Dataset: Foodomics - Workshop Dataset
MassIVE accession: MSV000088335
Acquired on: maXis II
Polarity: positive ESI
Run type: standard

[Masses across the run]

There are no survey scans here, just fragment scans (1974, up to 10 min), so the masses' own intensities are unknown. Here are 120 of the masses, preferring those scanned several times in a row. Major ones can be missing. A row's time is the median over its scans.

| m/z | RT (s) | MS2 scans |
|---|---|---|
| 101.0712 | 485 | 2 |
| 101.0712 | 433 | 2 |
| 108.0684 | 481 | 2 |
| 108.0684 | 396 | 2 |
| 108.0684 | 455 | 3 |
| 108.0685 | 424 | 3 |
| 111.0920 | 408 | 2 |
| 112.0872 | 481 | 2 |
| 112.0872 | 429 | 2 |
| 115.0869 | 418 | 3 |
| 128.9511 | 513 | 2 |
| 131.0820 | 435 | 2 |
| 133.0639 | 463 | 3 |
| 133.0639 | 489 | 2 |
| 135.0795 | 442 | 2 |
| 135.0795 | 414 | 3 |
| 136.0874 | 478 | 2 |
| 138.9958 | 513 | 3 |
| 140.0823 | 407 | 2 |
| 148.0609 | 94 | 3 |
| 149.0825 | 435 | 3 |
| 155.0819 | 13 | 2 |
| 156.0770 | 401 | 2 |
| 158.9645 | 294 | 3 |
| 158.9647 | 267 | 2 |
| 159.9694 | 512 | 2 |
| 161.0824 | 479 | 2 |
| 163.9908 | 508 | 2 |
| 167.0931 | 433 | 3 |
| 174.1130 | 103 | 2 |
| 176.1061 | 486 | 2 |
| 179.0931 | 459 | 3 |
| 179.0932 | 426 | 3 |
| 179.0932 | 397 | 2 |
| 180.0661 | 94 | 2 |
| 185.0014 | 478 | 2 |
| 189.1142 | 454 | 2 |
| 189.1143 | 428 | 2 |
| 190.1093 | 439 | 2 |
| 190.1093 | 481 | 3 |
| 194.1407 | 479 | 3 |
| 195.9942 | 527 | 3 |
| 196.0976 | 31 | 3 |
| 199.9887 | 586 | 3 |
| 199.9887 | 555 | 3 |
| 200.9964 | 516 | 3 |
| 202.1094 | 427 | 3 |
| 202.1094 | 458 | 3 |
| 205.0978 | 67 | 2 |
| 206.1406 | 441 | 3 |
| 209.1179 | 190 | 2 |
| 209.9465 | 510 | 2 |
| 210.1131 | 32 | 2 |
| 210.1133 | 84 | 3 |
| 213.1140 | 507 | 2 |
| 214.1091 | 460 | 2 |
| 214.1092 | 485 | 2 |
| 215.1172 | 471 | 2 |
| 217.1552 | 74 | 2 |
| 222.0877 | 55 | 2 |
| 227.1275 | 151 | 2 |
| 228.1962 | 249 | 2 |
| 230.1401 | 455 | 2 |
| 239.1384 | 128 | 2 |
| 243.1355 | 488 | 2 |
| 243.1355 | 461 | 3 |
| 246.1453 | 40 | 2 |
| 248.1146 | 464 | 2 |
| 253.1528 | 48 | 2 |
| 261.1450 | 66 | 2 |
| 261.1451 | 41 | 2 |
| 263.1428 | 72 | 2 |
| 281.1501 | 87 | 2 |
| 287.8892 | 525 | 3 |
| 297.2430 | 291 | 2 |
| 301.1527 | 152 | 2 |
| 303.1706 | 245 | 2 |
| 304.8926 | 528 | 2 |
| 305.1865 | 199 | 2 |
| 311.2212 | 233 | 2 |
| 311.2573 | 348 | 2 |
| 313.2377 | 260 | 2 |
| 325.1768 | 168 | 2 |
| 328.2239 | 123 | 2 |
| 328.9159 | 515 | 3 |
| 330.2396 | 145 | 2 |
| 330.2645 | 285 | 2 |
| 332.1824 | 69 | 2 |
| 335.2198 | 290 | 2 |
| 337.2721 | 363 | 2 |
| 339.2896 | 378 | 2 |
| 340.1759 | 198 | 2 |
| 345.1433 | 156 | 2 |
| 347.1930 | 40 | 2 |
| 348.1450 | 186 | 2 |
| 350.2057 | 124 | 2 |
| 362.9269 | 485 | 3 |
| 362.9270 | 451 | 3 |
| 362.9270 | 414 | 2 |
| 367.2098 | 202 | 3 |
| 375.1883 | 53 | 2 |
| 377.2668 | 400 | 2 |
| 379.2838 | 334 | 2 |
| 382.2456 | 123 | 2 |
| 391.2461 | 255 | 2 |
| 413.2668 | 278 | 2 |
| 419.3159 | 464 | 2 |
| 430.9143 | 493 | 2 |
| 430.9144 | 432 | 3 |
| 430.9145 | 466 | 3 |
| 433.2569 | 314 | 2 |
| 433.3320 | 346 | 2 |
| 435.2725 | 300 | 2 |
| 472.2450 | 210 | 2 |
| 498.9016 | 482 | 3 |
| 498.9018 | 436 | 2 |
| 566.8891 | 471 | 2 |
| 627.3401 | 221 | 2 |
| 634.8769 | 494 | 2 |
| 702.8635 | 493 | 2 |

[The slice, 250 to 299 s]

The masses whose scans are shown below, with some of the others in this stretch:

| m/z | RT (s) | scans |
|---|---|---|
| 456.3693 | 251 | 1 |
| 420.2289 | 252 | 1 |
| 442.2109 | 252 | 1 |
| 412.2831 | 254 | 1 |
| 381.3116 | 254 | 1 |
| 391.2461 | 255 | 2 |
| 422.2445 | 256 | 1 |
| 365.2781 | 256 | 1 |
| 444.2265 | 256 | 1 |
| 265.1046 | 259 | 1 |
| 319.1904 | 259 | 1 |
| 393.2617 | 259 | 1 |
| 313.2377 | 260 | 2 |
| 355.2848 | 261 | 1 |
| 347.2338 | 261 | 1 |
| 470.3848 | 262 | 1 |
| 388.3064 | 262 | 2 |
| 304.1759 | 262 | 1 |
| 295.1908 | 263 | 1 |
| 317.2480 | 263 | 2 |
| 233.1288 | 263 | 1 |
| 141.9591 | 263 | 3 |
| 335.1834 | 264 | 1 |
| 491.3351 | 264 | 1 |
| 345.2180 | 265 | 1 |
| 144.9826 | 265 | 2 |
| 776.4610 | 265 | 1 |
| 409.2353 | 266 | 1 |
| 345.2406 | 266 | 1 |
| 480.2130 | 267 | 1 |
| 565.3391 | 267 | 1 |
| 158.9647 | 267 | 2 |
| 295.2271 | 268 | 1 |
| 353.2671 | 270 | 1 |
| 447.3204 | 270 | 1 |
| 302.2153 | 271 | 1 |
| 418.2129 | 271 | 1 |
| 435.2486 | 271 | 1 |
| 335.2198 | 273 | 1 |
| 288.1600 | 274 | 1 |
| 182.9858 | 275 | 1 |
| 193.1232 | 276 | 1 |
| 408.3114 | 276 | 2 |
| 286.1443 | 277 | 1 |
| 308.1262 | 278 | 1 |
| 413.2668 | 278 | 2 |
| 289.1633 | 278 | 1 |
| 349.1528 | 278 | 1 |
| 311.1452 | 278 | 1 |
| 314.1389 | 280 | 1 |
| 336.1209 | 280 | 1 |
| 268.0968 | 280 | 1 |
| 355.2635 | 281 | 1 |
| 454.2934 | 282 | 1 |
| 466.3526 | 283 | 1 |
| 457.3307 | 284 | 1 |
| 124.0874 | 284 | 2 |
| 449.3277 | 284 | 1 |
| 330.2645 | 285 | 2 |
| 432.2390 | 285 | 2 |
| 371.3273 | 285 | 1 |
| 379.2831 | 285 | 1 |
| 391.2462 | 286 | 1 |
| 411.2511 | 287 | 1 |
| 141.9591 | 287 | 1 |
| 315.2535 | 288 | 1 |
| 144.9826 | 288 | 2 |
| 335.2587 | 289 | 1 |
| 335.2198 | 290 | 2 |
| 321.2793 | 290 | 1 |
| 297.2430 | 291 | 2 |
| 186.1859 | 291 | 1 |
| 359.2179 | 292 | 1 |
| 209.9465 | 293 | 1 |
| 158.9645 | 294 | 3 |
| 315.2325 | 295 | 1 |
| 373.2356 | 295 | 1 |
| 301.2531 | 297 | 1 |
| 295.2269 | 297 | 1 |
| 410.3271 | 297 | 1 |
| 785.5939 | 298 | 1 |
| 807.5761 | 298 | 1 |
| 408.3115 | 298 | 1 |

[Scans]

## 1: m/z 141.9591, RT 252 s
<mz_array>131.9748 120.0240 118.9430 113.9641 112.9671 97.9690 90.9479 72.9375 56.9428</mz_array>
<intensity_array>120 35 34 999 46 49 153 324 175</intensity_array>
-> Likely inorganic or metal-containing ion. Estimated probability 0.80.

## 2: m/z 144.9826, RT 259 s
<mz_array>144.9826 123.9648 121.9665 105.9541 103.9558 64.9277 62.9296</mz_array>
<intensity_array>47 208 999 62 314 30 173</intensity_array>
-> Likely inorganic or metal-containing ion. Estimated probability 0.80.

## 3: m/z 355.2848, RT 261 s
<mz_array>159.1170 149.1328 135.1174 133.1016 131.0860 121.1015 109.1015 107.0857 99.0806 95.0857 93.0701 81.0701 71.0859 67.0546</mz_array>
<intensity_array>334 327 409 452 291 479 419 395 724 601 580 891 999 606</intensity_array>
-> Tentatively the lipid MG 18:2 (C21H38O4, [M+H]+). Estimated probability 0.56.
Peak assignments: m/z 67.0546 C5H7+ | m/z 71.0859 C5H11+ | m/z 81.0701 C6H9+ | m/z 93.0701 C7H9+ | m/z 95.0857 C7H11+ | m/z 99.0806 C6H11O+ | m/z 107.0857 C8H11+ | m/z 109.1015 C8H13+ | m/z 121.1015 C9H13+ | m/z 131.0860 C10H11+ | m/z 133.1016 C10H13+ | m/z 135.1174 C10H15+ | m/z 149.1328 C11H17+ | m/z 159.1170 C12H15+

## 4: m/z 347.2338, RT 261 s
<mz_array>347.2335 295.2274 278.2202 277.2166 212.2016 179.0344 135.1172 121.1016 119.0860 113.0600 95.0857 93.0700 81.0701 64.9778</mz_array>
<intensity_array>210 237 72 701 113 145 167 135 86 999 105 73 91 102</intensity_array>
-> Ion formula probably C20H31N2O3+. Estimated probability 0.61.
Peak assignments: m/z 81.0701 C6H9+ | m/z 93.0700 C7H9+ | m/z 95.0857 C7H11+ | m/z 113.0600 C6H9O2+ | m/z 119.0860 C9H11+ | m/z 121.1016 C9H13+ | m/z 135.1172 C10H15+ | m/z 212.2016 C13H26NO+ | m/z 277.2166 C18H29O2+ (C2H2N2O lost) | m/z 347.2335 C20H31N2O3+ (precursor)
Chance of each structure for C20H27NO3 [M+NH4]+: Trilostane, CC12CCC3C(CCC45OC4C(=O)C(C#N)CC35C)C1CCC2O (0.15) | not listed (0.85)

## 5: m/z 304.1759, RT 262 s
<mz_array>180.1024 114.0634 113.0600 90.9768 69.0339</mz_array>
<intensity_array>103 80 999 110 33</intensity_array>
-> Tentatively C=C(C)C(=O)OCCOCCOCCOC(=O)C(=C)C (C14H22O6, [M+NH4]+). Estimated probability 0.51.
Peak assignments: m/z 113.0600 C6H9O2+
Chance of each structure for C14H22O6 [M+NH4]+: C=C(C)C(=O)OCCOCCOCCOC(=O)C(=C)C (0.51) | C=C(C)C(=O)OC(C)OC(C)OC(C)OC(=O)C(=C)C (0.03) | not listed (0.46)

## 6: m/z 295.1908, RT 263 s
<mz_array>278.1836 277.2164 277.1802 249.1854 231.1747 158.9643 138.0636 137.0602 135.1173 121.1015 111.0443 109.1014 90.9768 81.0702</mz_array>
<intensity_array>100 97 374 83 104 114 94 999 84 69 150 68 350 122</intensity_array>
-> C17H27O4+; most likely C17H26O4 as [M+H]+. No structure assigned. Estimated probability 0.82.
Peak assignments: m/z 81.0702 C6H9+ | m/z 109.1014 C8H13+ | m/z 111.0443 C6H7O2+ | m/z 121.1015 C9H13+ | m/z 135.1173 C10H15+ | m/z 137.0602 C8H9O2+ | m/z 231.1747 C16H23O+ (CH2O2 + H2O lost) | m/z 249.1854 C16H25O2+ (CH2O2 lost) | m/z 277.1802 C17H25O3+ (H2O lost)

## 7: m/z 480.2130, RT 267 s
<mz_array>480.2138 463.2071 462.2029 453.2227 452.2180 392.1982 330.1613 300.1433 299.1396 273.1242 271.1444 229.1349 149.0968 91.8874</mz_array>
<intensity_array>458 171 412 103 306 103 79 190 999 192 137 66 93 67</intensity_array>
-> Ion formula probably C26H30N3O6+. Estimated probability 0.78.
Peak assignments: m/z 149.0968 C10H13O+ | m/z 229.1349 C14H17N2O+ | m/z 271.1444 C16H19N2O2+ | m/z 273.1242 C15H17N2O3+ | m/z 299.1396 C17H19N2O3+ | m/z 330.1613 C21H20N3O+ | m/z 392.1982 C23H26N3O3+ (C3H4O3 lost) | m/z 452.2180 C25H30N3O5+ (CO lost) | m/z 462.2029 C26H28N3O5+ (H2O lost) | m/z 480.2138 C26H30N3O6+ (precursor)
Chance of each structure for C26H29N3O6 [M+H]+: C=CC1=C(C)C(=Cc2[nH]c(Cc3[nH]c(C=O)c(C)c3CCC(=O)O)c(CCC(=O)O)c2C)NC1=O (0.05) | C=CC1=C(C)C(=O)NC1=Cc1[nH]c(Cc2[nH]c(C=O)c(C)c2CCC(=O)O)c(CCC(=O)O)c1C (0.05) | not listed (0.90)

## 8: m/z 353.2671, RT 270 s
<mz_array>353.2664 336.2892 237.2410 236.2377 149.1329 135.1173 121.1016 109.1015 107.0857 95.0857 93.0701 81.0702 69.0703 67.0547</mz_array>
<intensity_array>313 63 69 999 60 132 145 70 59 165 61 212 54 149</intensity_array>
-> Small ions: 149.1329 C11H17+, 135.1173 C10H15+, 121.1016 C9H13+, 109.1015 C8H13+, 107.0857 C8H11+, 95.0857 C7H11+, 93.0701 C7H9+, 81.0702 C6H9+, 69.0703 C5H9+, 67.0547 C5H7+.

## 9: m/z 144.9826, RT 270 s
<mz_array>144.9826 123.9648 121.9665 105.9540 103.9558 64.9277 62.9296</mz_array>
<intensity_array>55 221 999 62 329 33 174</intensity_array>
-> Likely inorganic or metal-containing ion. Estimated probability 0.80.

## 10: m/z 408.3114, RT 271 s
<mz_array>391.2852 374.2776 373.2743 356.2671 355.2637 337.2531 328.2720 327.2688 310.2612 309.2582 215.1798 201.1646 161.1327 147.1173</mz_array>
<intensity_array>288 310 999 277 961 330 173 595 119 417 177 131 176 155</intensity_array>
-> Tentatively 12-Ketolithocholic acid, CC(CCC(=O)O)C1CCC2C3CCC4CC(O)CCC4(C)C3CC(=O)C12C (C24H38O4, [M+NH4]+). Estimated probability 0.57. Likely class: Steroids and steroid derivatives.
Peak assignments: m/z 147.1173 C11H15+ | m/z 161.1327 C12H17+ | m/z 201.1646 C15H21+ | m/z 215.1798 C16H23+ | m/z 309.2582 C23H33+ | m/z 327.2688 C23H35O+ | m/z 337.2531 C24H33O+ | m/z 355.2637 C24H35O2+ (2 H2O + NH3 lost) | m/z 373.2743 C24H37O3+ (H2O + NH3 lost) | m/z 391.2852 C24H39O4+ (NH3 lost)
Chance of each structure for C24H38O4 [M+NH4]+: 12-Ketolithocholic acid, CC(CCC(=O)O)C1CCC2C3CCC4CC(O)CCC4(C)C3CC(=O)C12C (0.57) | 7beta-Hydroxy-12-oxo-5beta-cholan-24-oic Acid, CC(CCC(=O)O)C1CCC2C3C(O)CC4CCCCC4(C)C3CC(=O)C12C (0.07) | 3a,7k-chenodeoxy-cholic-acid, CC(CCC(=O)O)C1CCC2C3C(=O)CC4CC(O)CCC4(C)C3CCC12C (0.06) | not listed (0.30)

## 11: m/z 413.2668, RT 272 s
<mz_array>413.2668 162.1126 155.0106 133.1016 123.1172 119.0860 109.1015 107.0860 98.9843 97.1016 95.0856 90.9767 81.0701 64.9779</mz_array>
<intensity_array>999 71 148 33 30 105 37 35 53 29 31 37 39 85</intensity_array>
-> Comes out with scan 10, and together they fit one molecule, C24H38O4, as [M+NH4]+ there and [M+Na]+ here. So this ion is probably C24H38NaO4+.
Peak assignments: m/z 81.0701 C6H9+ | m/z 95.0856 C7H11+ | m/z 97.1016 C7H13+ | m/z 107.0860 C8H11+ | m/z 109.1015 C8H13+ | m/z 119.0860 C9H11+ | m/z 123.1172 C9H15+ | m/z 133.1016 C10H13+ | m/z 413.2668 C24H38NaO4+ (precursor)

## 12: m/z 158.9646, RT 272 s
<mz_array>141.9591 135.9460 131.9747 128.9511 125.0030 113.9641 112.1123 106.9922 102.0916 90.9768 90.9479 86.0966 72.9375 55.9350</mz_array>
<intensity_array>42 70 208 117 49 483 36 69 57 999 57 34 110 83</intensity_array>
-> Likely salt cluster ion. This scan alone may not settle the call. Estimated probability 0.78.

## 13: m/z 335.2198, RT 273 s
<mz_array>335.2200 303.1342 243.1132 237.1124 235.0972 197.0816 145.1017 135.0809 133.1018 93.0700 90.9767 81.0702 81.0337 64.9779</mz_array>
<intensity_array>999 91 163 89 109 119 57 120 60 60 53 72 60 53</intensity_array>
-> Ion formula C18H32NaO4+; adduct and structure open. This scan alone may not settle the call.

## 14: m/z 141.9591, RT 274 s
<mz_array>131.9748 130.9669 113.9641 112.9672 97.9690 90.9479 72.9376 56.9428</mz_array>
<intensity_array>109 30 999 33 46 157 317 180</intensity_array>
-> Likely inorganic or metal-containing ion. Estimated probability 0.80.

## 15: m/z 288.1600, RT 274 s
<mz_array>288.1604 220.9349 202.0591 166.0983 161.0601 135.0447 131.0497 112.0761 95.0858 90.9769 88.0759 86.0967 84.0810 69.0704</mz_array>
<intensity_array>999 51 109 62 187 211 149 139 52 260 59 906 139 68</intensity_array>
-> Tentatively Piperanine, O=C(C=CCCc1ccc2c(c1)OCO2)N1CCCCC1 or a related isomer (C17H21NO3, [M+H]+). Estimated probability 0.60.
Peak assignments: m/z 69.0704 C5H9+ | m/z 84.0810 C5H10N+ | m/z 86.0967 C5H12N+ | m/z 88.0759 C4H10NO+ | m/z 95.0858 C7H11+ | m/z 112.0761 C6H10NO+ | m/z 131.0497 C9H7O+ | m/z 135.0447 C8H7O2+ | m/z 161.0601 C10H9O2+ | m/z 288.1604 C17H22NO3+ (precursor)

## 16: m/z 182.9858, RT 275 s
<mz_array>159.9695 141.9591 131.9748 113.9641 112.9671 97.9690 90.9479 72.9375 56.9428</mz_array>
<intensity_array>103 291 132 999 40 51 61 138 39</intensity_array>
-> Likely inorganic or metal-containing ion. Estimated probability 0.80.

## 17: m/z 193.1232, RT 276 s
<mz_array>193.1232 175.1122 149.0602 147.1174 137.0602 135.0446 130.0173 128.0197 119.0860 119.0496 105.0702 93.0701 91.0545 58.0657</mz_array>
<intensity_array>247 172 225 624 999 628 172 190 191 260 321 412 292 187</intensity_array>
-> Tentatively Senkyunolide A, CCCCC1OC(=O)C2=C1CCC=C2 (C12H16O2, [M+H]+). Estimated probability 0.54.
Peak assignments: m/z 91.0545 C7H7+ | m/z 93.0701 C7H9+ | m/z 105.0702 C8H9+ (C4H8O2 lost) | m/z 119.0496 C8H7O+ (C4H10O lost) | m/z 119.0860 C9H11+ (C3H6O2 lost) | m/z 135.0446 C8H7O2+ (C4H10 lost) | m/z 137.0602 C8H9O2+ (C4H8 lost) | m/z 147.1174 C11H15+ (CH2O2 lost) | m/z 149.0602 C9H9O2+ (C3H8 lost) | m/z 175.1122 C12H15O+ (H2O lost) | m/z 193.1232 C12H17O2+ (precursor)
Chance of each structure for C12H16O2 [M+H]+: Senkyunolide A, CCCCC1OC(=O)C2=C1CCC=C2 (0.54) | not listed (0.46)

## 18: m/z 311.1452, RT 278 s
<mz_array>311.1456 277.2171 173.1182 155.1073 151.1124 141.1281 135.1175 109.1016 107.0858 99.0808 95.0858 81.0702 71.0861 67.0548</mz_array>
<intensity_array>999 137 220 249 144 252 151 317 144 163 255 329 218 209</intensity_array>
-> Formula candidates: C11H23N2O8+ 0.56. If C11H23N2O8+: assigned product ions: 173.1182 C9H17O3+, 155.1073 C9H15O2+, 151.1124 C10H15O+, 141.1281 C9H17O+, 135.1175 C10H15+, 109.1016 C8H13+, 107.0858 C8H11+, 99.0808 C6H11O+, 95.0858 C7H11+, 81.0702 C6H9+, 71.0861 C5H11+, 67.0548 C5H7+.

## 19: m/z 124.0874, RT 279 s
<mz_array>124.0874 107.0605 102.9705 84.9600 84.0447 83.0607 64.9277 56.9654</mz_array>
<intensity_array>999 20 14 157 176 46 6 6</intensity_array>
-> Ion formula probably C6H10N3+.

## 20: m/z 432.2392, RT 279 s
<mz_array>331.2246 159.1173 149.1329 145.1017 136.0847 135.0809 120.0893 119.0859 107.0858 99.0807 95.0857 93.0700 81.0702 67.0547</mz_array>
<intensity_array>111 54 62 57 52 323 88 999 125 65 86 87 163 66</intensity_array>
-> Ion formula probably C24H34NO6+. Estimated probability 0.86.
Peak assignments: m/z 67.0547 C5H7+ | m/z 81.0702 C6H9+ | m/z 93.0700 C7H9+ | m/z 95.0857 C7H11+ | m/z 99.0807 C6H11O+ | m/z 107.0858 C8H11+ | m/z 119.0859 C9H11+ | m/z 135.0809 C9H11O+ | m/z 145.1017 C11H13+ | m/z 149.1329 C11H17+ | m/z 159.1173 C12H15+

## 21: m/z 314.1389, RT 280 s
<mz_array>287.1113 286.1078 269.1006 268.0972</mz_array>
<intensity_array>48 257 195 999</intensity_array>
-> C18H19NO4, seen as [M+H]+; assigned to Coumarin 314, CCOC(=O)c1cc2cc3c4c(c2oc1=O)CCCN4CCC3. Estimated probability 0.94.
Peak assignments: m/z 268.0972 C16H14NO3+ (C2H6O lost) | m/z 286.1078 C16H16NO4+ (C2H4 lost)
Chance of each structure for C18H19NO4 [M+H]+: Coumarin 314, CCOC(=O)c1cc2cc3c4c(c2oc1=O)CCCN4CCC3 (0.94) | not listed (0.06)

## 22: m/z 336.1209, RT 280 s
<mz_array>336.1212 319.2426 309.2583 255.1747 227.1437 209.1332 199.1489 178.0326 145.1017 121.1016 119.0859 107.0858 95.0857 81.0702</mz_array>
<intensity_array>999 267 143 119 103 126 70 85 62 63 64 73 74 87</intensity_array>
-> Comes out with scan 21, and the two masses fit one molecule, C18H19NO4, as [M+H]+ there and [M+Na]+ here. That would make the ion C18H19NNaO4+.
Peak assignments: m/z 81.0702 C6H9+ | m/z 95.0857 C7H11+ | m/z 107.0858 C8H11+ | m/z 119.0859 C9H11+ | m/z 121.1016 C9H13+ | m/z 145.1017 C11H13+ | m/z 199.1489 C15H19+ | m/z 209.1332 C16H17+ | m/z 227.1437 C16H19O+ | m/z 336.1212 C18H19NNaO4+ (precursor)

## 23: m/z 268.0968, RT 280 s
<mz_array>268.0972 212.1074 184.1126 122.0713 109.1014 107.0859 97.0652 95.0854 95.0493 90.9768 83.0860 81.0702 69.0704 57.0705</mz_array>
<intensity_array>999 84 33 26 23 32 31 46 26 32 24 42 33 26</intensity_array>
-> Ion formula probably C16H14NO3+. Possibly formed in the source.

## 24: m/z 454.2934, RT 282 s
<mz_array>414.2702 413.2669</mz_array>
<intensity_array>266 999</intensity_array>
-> Ion formula probably C26H41NNaO4+. This ion alone may not settle the call. Estimated probability 0.78.
Peak assignments: m/z 413.2669 C24H38NaO4+ (C2H3N lost)

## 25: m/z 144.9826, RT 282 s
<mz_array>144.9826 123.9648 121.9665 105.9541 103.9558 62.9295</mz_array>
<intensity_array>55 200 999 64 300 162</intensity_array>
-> Likely inorganic or metal-containing ion. Estimated probability 0.80.

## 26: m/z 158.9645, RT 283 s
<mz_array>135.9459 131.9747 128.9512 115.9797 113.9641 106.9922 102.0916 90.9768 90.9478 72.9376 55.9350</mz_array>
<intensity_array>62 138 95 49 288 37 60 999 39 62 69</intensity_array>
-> Likely salt cluster ion. Estimated probability 0.80.

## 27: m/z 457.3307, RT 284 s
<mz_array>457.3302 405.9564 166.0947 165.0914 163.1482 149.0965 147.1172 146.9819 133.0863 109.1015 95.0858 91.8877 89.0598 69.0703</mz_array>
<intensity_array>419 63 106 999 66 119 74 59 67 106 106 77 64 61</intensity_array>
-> Small ions: 163.1482 C12H19+, 149.0965 C10H13O+, 147.1172 C11H15+, 133.0863 C6H13O3+, 109.1015 C8H13+, 95.0858 C7H11+, 89.0598 C4H9O2+, 69.0703 C5H9+. Formula candidates: C29H45O4+ 0.09.

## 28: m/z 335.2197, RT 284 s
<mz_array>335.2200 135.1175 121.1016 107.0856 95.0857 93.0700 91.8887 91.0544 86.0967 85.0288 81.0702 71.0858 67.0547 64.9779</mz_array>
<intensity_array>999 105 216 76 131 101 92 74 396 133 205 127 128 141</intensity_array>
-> Small ions: 135.1175 C10H15+, 121.1016 C9H13+, 107.0856 C8H11+, 95.0857 C7H11+, 93.0700 C7H9+, 91.0544 C7H7+, 86.0967 C5H12N+, 85.0288 C4H5O2+, 81.0702 C6H9+, 71.0858 C5H11+, 67.0547 C5H7+. Often a marker: 91.0544 (benzyl or tropylium), 86.0967 (leucine or isoleucine immonium); isomers are possible.

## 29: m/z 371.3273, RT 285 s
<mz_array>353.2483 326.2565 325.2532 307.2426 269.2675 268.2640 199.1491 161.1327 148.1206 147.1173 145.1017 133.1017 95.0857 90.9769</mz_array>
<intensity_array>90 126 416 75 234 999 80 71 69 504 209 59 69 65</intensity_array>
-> Ion formula probably C21H43N2O3+. Estimated probability 0.75.
Peak assignments: m/z 95.0857 C7H11+ | m/z 133.1017 C10H13+ | m/z 145.1017 C11H13+ | m/z 147.1173 C11H15+ | m/z 161.1327 C12H17+ | m/z 199.1491 C15H19+ | m/z 268.2640 C17H34NO+

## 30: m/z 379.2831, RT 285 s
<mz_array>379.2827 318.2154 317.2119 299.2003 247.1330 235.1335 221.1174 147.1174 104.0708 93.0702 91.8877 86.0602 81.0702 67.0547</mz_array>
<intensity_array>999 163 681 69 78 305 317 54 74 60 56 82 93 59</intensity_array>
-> Small ions: 147.1174 C11H15+, 104.0708 C4H10NO2+, 93.0702 C7H9+, 86.0602 C4H8NO+, 81.0702 C6H9+, 67.0547 C5H7+.

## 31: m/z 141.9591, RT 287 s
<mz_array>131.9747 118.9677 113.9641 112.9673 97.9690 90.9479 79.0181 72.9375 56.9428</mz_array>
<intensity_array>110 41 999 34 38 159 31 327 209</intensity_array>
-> Likely inorganic or metal-containing ion. Estimated probability 0.80.

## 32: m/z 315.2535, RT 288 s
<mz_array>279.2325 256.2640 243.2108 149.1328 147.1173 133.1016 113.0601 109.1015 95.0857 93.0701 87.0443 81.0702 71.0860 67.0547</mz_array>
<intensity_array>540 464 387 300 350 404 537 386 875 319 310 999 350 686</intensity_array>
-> C18H35O4+; most likely C18H34O4 as [M+H]+. No structure assigned. Estimated probability 0.90.
Peak assignments: m/z 67.0547 C5H7+ | m/z 71.0860 C5H11+ | m/z 81.0702 C6H9+ | m/z 87.0443 C4H7O2+ | m/z 93.0701 C7H9+ | m/z 95.0857 C7H11+ | m/z 109.1015 C8H13+ | m/z 113.0601 C6H9O2+ | m/z 133.1016 C10H13+ | m/z 147.1173 C11H15+ | m/z 149.1328 C11H17+ | m/z 243.2108 C18H27+ | m/z 279.2325 C18H31O2+ (2 H2O lost)

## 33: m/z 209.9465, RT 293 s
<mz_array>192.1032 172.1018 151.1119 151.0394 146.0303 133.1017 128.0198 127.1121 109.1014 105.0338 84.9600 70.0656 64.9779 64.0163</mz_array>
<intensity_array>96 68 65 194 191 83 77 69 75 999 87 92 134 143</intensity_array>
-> Unknown.

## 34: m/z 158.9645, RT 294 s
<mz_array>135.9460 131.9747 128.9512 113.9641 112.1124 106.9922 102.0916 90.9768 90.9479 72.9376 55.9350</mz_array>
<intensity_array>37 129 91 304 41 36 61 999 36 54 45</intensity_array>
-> Likely salt cluster ion. This scan alone may not settle the call. Estimated probability 0.78.

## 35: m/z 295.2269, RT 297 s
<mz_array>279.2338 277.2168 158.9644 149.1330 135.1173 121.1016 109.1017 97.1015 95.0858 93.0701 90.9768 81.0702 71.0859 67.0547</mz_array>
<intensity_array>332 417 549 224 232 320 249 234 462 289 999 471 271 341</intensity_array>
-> C18H31O3+; most likely C18H30O3 as [M+H]+. No structure assigned. Estimated probability 0.83.
Peak assignments: m/z 67.0547 C5H7+ | m/z 71.0859 C5H11+ | m/z 81.0702 C6H9+ | m/z 93.0701 C7H9+ | m/z 95.0858 C7H11+ | m/z 97.1015 C7H13+ | m/z 109.1017 C8H13+ | m/z 121.1016 C9H13+ | m/z 135.1173 C10H15+ | m/z 149.1330 C11H17+ | m/z 277.2168 C18H29O2+ (H2O lost)

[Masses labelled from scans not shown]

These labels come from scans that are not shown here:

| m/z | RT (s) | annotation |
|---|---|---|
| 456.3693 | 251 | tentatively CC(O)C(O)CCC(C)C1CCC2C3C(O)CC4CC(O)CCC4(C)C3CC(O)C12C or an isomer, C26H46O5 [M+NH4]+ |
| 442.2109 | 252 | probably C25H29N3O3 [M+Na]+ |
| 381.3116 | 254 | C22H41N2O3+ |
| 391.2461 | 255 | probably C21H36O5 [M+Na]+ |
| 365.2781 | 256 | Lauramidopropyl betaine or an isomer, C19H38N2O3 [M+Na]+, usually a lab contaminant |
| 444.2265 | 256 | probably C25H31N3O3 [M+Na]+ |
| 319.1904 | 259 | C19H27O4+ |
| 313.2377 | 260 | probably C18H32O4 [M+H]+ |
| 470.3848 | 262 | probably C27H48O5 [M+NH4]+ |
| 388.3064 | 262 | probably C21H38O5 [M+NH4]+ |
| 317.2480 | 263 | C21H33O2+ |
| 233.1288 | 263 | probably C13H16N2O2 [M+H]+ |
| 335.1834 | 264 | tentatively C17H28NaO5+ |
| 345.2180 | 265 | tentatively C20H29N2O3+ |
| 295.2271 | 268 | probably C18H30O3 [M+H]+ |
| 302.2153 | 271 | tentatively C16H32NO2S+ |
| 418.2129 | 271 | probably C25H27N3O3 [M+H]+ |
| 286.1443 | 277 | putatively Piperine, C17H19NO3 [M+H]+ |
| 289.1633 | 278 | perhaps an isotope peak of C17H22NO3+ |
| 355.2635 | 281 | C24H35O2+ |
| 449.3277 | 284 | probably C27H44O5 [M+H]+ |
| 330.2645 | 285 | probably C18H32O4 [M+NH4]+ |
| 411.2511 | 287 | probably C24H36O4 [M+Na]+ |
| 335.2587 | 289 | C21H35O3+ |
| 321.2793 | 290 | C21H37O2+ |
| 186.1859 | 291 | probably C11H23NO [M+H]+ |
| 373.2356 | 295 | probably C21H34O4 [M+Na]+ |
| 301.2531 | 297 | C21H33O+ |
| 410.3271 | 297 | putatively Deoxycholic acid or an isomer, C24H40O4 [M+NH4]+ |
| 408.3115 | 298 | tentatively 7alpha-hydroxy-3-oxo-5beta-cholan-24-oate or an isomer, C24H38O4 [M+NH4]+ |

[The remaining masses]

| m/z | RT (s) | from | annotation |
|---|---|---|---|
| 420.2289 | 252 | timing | probably [M+H]+ of the molecule that gives 442.2109 (C25H29N3O3) |
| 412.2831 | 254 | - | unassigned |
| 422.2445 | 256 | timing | probably [M+H]+ of the molecule that gives 444.2265 (C25H31N3O3) |
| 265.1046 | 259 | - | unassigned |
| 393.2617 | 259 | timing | probably [M+Na]+ of the molecule that gives 388.3064 (C21H38O5) |
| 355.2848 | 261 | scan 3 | tentatively MG 18:2, C21H38O4 [M+H]+ |
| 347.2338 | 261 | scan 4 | tentatively C20H31N2O3+ |
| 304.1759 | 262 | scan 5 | tentatively C=C(C)C(=O)OCCOCCOCCOC(=O)C(=C)C, C14H22O6 [M+NH4]+, usually a lab contaminant |
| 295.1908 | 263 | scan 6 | probably C17H26O4 [M+H]+ |
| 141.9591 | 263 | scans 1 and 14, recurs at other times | probably an inorganic or metal-containing ion (perhaps background, or a peak's tail) |
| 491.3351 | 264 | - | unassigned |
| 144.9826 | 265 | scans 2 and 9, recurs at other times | probably an inorganic or metal-containing ion (perhaps background, or a peak's tail) |
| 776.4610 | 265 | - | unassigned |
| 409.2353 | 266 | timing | probably [M+K]+ of the molecule that gives 388.3064 (C21H38O5) |
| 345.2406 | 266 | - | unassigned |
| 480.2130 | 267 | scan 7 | tentatively C26H30N3O6+ |
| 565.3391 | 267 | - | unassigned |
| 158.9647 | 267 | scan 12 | probably a salt cluster ion |
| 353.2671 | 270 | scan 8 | unassigned |
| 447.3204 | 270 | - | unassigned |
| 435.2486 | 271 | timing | probably [M+2Na-H]+ of the molecule that gives 408.3114 (tentatively 12-Ketolithocholic acid) |
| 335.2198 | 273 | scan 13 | probably C18H32NaO4+ |
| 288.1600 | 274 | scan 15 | tentatively Piperanine or an isomer, C17H21NO3 [M+H]+ |
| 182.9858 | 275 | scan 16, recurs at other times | probably an inorganic or metal-containing ion (perhaps background, or a peak's tail) |
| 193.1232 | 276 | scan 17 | tentatively Senkyunolide A, C12H16O2 [M+H]+ |
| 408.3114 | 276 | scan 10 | tentatively 12-Ketolithocholic acid, C24H38O4 [M+NH4]+ |
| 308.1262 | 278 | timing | probably [M+Na]+ of the molecule that gives 286.1443 (putatively Piperine) |
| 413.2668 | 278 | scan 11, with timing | probably [M+Na]+ of the molecule that gives 408.3114 (tentatively 12-Ketolithocholic acid) |
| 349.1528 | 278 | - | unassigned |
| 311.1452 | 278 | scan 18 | unassigned |
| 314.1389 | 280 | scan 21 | Coumarin 314, C18H19NO4 [M+H]+, usually a lab contaminant |
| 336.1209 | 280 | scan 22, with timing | probably [M+Na]+ of the molecule that gives 314.1389 (Coumarin 314), usually a lab contaminant |
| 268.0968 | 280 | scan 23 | tentatively C16H14NO3+ |
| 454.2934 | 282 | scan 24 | tentatively C26H41NNaO4+ |
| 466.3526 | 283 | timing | probably [M+NH4]+ of the molecule that gives 449.3277 (C27H44O5) |
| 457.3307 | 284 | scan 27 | unassigned |
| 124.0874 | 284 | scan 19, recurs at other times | tentatively C6H10N3+ (perhaps background, or a peak's tail) |
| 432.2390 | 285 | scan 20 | tentatively C24H34NO6+ |
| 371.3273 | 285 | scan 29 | tentatively C21H43N2O3+ |
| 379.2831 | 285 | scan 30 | unassigned |
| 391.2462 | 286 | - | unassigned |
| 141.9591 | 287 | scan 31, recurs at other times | probably an inorganic or metal-containing ion (perhaps background, or a peak's tail) |
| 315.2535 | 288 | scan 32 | probably C18H34O4 [M+H]+ |
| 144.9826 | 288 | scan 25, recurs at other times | probably an inorganic or metal-containing ion (perhaps background, or a peak's tail) |
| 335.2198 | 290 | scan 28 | unassigned |
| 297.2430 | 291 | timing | probably [M+H-H2O]+ of the molecule that gives 315.2535 (C18H34O4) |
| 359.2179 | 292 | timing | probably [M+2Na-H]+ of the molecule that gives 315.2535 (C18H34O4) |
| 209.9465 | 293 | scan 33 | unassigned |
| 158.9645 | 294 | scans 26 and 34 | probably a salt cluster ion |
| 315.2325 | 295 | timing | probably [M+H-2H2O]+ of the molecule that gives 373.2356 (C21H34O4) |
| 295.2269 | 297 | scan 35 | probably C18H30O3 [M+H]+ |
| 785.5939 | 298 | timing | probably [2M+H]+ of the molecule that gives 410.3271 (putatively Deoxycholic acid or an isomer) |
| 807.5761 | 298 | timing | probably [2M+Na]+ of the molecule that gives 410.3271 (putatively Deoxycholic acid or an isomer) |

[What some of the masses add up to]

- At 252 s, 2 masses probably come from one molecule, C25H29N3O3: 442.2109 [M+Na]+ and 420.2289 [M+H]+.
- At 256 s, 2 masses probably come from one molecule, C25H31N3O3: 444.2265 [M+Na]+ and 422.2445 [M+H]+.
- At 262 s, 3 masses probably come from one molecule, C21H38O5: 388.3064 [M+NH4]+, 393.2617 [M+Na]+ and 409.2353 [M+K]+.
- At 276 s, 3 masses probably come from one molecule, tentatively 12-Ketolithocholic acid (C24H38O4): 408.3114 [M+NH4]+, 413.2668 [M+Na]+ and 435.2486 [M+2Na-H]+.
- At 277 s, 2 masses probably come from one molecule, putatively Piperine (C17H19NO3): 286.1443 [M+H]+ and 308.1262 [M+Na]+.
- At 280 s, 2 masses probably come from one molecule, Coumarin 314 (C18H19NO4), usually a lab contaminant: 314.1389 [M+H]+ and 336.1209 [M+Na]+.
- At 284 s, 2 masses probably come from one molecule, C27H44O5: 449.3277 [M+H]+ and 466.3526 [M+NH4]+.
- At 288 s, 3 masses probably come from one molecule, C18H34O4: 315.2535 [M+H]+, 297.2430 [M+H-H2O]+ and 359.2179 [M+2Na-H]+.
- At 295 s, 2 masses probably come from one molecule, C21H34O4: 373.2356 [M+Na]+ and 315.2325 [M+H-2H2O]+.
- At 297 s, 3 masses probably come from one molecule, putatively Deoxycholic acid or an isomer (C24H40O4): 410.3271 [M+NH4]+, 785.5939 [2M+H]+ and 807.5761 [2M+Na]+.